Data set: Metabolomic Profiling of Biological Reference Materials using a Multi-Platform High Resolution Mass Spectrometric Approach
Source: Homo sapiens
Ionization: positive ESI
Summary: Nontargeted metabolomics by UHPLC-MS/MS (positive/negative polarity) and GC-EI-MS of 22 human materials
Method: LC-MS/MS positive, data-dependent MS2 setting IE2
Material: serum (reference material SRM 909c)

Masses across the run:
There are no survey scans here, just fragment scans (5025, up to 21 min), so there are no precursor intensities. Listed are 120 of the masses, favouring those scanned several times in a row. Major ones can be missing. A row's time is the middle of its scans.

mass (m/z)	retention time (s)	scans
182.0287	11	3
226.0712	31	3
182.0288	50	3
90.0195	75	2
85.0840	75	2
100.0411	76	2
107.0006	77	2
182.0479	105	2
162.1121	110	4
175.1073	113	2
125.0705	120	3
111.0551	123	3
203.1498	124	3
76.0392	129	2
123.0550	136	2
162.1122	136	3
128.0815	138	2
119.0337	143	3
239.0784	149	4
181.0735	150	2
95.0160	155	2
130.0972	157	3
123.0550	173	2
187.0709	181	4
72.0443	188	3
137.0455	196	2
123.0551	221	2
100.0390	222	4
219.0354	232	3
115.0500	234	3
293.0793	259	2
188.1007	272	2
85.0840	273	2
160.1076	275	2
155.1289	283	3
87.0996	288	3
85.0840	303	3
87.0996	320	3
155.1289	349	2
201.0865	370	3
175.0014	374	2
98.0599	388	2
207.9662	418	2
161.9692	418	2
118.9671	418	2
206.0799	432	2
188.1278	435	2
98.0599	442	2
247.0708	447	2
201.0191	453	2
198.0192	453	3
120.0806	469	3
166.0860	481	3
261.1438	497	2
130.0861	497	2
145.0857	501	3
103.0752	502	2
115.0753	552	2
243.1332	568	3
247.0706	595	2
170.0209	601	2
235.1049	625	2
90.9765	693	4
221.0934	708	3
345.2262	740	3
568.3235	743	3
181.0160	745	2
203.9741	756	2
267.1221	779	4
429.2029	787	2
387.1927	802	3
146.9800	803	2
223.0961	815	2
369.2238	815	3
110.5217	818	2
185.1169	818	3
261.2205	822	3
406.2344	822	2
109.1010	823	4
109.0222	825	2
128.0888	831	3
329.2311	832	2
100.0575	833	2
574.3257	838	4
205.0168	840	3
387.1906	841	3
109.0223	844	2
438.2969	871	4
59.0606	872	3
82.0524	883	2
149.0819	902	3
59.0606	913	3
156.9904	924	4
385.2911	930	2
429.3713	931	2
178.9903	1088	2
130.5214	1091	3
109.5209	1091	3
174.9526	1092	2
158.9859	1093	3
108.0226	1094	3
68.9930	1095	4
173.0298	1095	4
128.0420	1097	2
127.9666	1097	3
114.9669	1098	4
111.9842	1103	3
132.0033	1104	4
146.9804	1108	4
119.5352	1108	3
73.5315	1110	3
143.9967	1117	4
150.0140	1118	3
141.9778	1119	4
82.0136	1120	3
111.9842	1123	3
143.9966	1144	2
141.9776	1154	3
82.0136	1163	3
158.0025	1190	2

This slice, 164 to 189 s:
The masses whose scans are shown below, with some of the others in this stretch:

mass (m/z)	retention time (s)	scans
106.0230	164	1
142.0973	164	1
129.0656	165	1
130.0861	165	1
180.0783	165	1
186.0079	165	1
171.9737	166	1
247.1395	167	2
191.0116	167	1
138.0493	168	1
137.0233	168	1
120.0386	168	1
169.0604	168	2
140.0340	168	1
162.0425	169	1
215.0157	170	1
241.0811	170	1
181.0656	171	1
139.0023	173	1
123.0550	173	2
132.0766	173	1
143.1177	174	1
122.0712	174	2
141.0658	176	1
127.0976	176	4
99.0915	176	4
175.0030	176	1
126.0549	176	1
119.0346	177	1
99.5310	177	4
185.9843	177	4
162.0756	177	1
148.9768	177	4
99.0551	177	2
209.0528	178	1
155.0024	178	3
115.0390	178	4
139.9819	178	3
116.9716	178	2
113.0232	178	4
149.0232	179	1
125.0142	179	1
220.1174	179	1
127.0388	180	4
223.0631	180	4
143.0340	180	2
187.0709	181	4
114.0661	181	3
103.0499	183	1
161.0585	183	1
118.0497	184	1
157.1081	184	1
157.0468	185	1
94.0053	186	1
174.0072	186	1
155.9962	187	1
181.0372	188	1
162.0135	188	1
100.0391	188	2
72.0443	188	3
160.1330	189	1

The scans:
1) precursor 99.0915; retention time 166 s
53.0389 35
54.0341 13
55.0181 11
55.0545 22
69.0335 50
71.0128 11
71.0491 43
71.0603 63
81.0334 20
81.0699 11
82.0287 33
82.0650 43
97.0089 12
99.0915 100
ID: Likely formula C5H10N2 ([M+H]+, ion C5H11N2+).

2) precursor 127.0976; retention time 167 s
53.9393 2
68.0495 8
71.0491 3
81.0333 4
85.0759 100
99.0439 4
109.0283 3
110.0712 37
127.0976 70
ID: Likely formula C5H10N4 ([M+H]+, ion C5H11N4+). (p = 0.86).
Annotated peaks: m/z 127.0976 precursor; m/z 110.0712 C5H8N3+ (NH3 lost); m/z 85.0759 C4H9N2+ (CH2N2 lost); m/z 68.0495 C4H6N+ (CH5N3 lost)
Ranked candidates for C5H10N4 [M+H]+: 2-(3-cyanopropyl)guanidine, N#CCCCN=C(N)N: 0.49; 5,6-dihydro-1H-pyridazine-2-carboximidamide, N=C(N)N1C=CCCN1: 0.04; none of these: 0.47

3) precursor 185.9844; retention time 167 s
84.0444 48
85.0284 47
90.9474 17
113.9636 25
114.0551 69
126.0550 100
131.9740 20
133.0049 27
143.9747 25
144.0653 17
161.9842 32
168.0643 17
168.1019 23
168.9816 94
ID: Likely iron adduct ion: FeC5H8NO3+. (p = 0.63)

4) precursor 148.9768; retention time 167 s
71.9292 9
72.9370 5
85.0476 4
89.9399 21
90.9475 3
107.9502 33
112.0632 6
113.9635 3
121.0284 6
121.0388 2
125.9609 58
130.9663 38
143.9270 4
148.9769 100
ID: Reads as inorganic or metal-containing ion. (p = 0.80)

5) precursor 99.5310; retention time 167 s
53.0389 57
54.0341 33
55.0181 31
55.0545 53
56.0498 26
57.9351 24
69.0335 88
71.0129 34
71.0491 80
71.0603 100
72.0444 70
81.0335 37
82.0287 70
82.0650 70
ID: Unknown.

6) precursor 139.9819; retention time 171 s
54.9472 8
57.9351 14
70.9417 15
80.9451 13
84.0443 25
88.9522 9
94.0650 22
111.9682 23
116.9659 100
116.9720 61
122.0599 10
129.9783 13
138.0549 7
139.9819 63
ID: Reads as inorganic or metal-containing ion. (p = 0.80)

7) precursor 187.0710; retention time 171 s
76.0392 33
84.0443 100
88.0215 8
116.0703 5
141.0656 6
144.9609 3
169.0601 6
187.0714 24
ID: The ion is C7H11N2O4+. (p = 1.00). Likely class: Carboxylic acids and derivatives.
Annotated peaks: m/z 187.0714 precursor; m/z 169.0601 C7H9N2O3+ (H2O lost); m/z 141.0656 C6H9N2O2+ (CH2O2 lost); m/z 116.0703 C5H10NO2+ (C2HNO2 lost); m/z 84.0443 C4H6NO+; m/z 76.0392 C2H6NO2+
Ranked candidates: NC(CCC(=O)O)C(=O)NCC(=O)O as [M+H-H2O]+: 0.28; Pyroglutamylglycine, O=C(O)CNC(=O)C1CCC(O)=N1 as [M+H]+: 0.19; none of these: 0.53

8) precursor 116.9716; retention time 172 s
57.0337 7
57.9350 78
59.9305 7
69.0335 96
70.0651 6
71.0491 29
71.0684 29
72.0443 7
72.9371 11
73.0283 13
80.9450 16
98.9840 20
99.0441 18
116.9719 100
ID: Reads as inorganic or metal-containing ion. This scan alone may not settle the call. (p = 0.78)

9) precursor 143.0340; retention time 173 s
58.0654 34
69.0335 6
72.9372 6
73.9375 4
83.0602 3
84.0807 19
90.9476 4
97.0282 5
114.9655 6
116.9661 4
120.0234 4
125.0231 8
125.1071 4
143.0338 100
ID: Precursor loses H2O to 125.0231, CH2O2 to 97.0282, C2H2O3 to 69.0335. Fragments with one fitting formula: 125.0231 C6H5O3+, 97.0282 C5H5O2+, 69.0335 C4H5O+.

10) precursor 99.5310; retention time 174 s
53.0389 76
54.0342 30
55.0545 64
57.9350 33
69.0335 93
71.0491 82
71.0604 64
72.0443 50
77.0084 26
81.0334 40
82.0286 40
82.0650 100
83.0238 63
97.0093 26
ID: Not annotated.

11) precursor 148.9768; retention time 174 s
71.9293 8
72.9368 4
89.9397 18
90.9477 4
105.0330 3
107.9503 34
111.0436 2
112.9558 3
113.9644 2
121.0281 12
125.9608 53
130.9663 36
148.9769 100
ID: Reads as inorganic or metal-containing ion. (p = 0.80)

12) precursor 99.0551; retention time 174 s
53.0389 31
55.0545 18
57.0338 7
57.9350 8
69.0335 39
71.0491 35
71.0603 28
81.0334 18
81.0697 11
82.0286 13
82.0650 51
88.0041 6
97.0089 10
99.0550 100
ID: The ion is C4H7N2O+.

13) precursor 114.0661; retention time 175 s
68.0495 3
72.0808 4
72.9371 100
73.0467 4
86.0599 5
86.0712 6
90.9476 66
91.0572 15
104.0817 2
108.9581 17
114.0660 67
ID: The ion is C4H8N3O+. This scan alone may not settle the call. Much of the strong signal is not assigned to this ion.

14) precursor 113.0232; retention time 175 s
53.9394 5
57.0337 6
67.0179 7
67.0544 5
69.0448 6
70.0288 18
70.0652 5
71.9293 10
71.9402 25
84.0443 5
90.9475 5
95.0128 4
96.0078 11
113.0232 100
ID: Precursor loses H2O to 95.0128, CH2O2 to 67.0179. Fragments with one fitting formula: 95.0128 C5H3O2+, 67.0179 C4H3O+, 57.0337 C3H5O+.

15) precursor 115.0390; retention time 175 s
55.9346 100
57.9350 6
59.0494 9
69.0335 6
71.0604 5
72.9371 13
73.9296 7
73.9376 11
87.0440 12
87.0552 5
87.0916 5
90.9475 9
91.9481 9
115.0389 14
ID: Ion formula probably C5H7O3+. This scan alone may not settle the call. Much of the strong signal is not assigned to this ion.

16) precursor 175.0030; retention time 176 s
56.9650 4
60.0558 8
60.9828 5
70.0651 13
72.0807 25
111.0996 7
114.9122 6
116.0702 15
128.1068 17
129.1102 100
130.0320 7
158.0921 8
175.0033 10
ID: Unassigned.

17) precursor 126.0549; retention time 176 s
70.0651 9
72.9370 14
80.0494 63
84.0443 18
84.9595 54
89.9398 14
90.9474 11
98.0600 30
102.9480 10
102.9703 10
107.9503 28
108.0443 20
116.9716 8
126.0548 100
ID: The ion is C6H8NO2+.

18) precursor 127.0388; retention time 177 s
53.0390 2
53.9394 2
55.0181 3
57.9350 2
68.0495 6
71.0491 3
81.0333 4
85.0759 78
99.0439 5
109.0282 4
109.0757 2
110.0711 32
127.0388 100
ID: The ion is C6H7O3+. This scan alone may not settle the call.

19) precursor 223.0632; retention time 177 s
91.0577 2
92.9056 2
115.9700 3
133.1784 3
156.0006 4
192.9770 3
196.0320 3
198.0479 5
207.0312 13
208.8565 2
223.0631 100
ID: Reads as siloxane background ion. (p = 0.95)

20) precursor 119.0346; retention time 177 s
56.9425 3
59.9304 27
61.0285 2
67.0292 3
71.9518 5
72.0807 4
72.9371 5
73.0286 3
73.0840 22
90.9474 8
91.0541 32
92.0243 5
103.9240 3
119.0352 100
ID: Ion formula probably C5H3N4+. This ion alone may not settle the call.

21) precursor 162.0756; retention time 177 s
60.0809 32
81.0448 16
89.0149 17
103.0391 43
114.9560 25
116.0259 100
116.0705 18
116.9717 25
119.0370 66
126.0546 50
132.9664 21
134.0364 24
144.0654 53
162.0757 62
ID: Likely formula C6H11NO4 ([M+H]+, ion C6H12NO4+).

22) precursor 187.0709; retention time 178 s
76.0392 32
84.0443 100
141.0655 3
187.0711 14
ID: The ion is C7H11N2O4+. (p = 1.00).
Annotated peaks: m/z 187.0711 precursor; m/z 84.0443 C4H6NO+; m/z 76.0392 C2H6NO2+
Ranked candidates: NC(CCC(=O)O)C(=O)NCC(=O)O as [M+H-H2O]+: 0.28; Pyroglutamylglycine, O=C(O)CNC(=O)C1CCC(O)=N1 as [M+H]+: 0.19; none of these: 0.53

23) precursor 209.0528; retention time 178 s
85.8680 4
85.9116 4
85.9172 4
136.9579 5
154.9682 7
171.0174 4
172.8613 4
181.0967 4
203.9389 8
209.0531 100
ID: The ion is C7H10N2NaO4+. This ion alone may not settle the call.

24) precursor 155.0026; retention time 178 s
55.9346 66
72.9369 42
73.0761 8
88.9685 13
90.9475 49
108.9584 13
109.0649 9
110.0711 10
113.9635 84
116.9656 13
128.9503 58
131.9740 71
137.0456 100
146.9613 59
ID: Reads as inorganic or metal-containing ion. (p = 0.80)

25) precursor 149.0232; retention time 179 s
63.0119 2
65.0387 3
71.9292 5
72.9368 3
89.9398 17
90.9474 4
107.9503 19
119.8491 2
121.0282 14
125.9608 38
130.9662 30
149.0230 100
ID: Reads as inorganic or metal-containing ion. (p = 0.80)

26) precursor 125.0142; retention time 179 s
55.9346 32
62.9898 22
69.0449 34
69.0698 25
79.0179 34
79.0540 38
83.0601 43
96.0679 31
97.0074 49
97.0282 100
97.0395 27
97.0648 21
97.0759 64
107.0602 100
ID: Unknown.

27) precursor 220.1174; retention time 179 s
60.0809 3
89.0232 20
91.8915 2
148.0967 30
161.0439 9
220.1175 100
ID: Likely formula C9H18NO5 ([M]+, ion C9H18NO5+). (p = 0.78).
Annotated peaks: m/z 220.1175 precursor; m/z 161.0439 C6H9O5+ (C3H9N lost); m/z 148.0967 C6H14NO3+ (C3H4O2 lost); m/z 89.0232 C3H5O3+; m/z 60.0809 C3H10N+
Ranked candidates for C9H18NO5 [M]+: CC(OC(=O)OCC[N+](C)(C)C)C(=O)O (in silico): 0.18; none of these: 0.82

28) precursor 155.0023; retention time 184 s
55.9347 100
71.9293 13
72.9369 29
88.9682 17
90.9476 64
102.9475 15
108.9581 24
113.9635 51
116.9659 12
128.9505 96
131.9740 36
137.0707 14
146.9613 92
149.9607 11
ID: Reads as inorganic or metal-containing ion. (p = 0.80)

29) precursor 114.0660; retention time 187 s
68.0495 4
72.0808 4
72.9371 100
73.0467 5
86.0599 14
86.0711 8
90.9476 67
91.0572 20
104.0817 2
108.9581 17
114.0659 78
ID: The ion is C4H8N3O+. This scan alone may not settle the call. Much of the strong signal is not assigned to this ion.

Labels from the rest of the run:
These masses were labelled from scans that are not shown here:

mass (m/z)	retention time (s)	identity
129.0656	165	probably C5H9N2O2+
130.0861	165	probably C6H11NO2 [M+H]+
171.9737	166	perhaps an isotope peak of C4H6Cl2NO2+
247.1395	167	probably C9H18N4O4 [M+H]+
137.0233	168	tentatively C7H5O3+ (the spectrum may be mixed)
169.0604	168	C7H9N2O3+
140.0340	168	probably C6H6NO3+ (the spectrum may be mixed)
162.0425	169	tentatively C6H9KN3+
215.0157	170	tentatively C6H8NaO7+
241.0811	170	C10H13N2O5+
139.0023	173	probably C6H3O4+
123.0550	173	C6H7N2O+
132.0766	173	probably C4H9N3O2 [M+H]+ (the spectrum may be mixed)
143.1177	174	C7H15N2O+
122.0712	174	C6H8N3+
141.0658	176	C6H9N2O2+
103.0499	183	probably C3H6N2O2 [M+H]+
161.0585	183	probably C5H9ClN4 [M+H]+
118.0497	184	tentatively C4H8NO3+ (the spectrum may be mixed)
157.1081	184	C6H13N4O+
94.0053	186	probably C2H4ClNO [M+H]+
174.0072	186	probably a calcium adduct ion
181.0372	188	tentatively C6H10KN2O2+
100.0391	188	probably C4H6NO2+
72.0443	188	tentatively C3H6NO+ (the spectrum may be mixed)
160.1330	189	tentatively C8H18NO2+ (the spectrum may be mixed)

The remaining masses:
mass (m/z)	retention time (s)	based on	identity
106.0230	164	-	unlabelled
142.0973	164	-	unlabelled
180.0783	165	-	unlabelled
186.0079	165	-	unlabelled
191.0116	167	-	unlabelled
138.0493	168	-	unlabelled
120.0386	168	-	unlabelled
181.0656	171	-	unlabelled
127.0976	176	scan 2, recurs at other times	probably C5H10N4 [M+H]+ (perhaps background, or a peak's tail)
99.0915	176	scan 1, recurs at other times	probably C5H10N2 [M+H]+ (perhaps background, or a peak's tail)
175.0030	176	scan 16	unlabelled
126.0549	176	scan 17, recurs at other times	probably C6H8NO2+ (perhaps background, or a peak's tail)
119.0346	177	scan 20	tentatively C5H3N4+
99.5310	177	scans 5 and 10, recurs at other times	unlabelled (perhaps background, or a peak's tail)
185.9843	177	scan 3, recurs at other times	probably an iron adduct ion (perhaps background, or a peak's tail)
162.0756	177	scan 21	probably C6H11NO4 [M+H]+
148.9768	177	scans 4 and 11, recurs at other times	probably an inorganic or metal-containing ion (perhaps background, or a peak's tail)
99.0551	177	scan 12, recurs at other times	probably C4H7N2O+ (perhaps background, or a peak's tail)
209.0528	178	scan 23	probably C7H10N2NaO4+
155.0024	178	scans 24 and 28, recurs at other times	probably an inorganic or metal-containing ion (perhaps background, or a peak's tail)
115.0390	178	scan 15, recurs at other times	tentatively C5H7O3+ (the spectrum may be mixed) (perhaps background, or a peak's tail)
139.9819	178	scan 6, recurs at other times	probably an inorganic or metal-containing ion (perhaps background, or a peak's tail)
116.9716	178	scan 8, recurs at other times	probably an inorganic or metal-containing ion (perhaps background, or a peak's tail)
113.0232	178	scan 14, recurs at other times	unlabelled (perhaps background, or a peak's tail)
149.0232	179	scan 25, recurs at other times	probably an inorganic or metal-containing ion (perhaps background, or a peak's tail)
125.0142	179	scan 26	unlabelled
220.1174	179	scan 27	probably C9H18NO5 [M]+
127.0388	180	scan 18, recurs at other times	probably C6H7O3+ (perhaps background, or a peak's tail)
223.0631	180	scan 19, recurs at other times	probably a siloxane background ion (perhaps background, or a peak's tail)
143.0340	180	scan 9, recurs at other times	unlabelled (perhaps background, or a peak's tail)
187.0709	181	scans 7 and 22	C7H11N2O4+
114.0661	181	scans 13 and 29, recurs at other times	probably C4H8N3O+ (the spectrum may be mixed) (perhaps background, or a peak's tail)
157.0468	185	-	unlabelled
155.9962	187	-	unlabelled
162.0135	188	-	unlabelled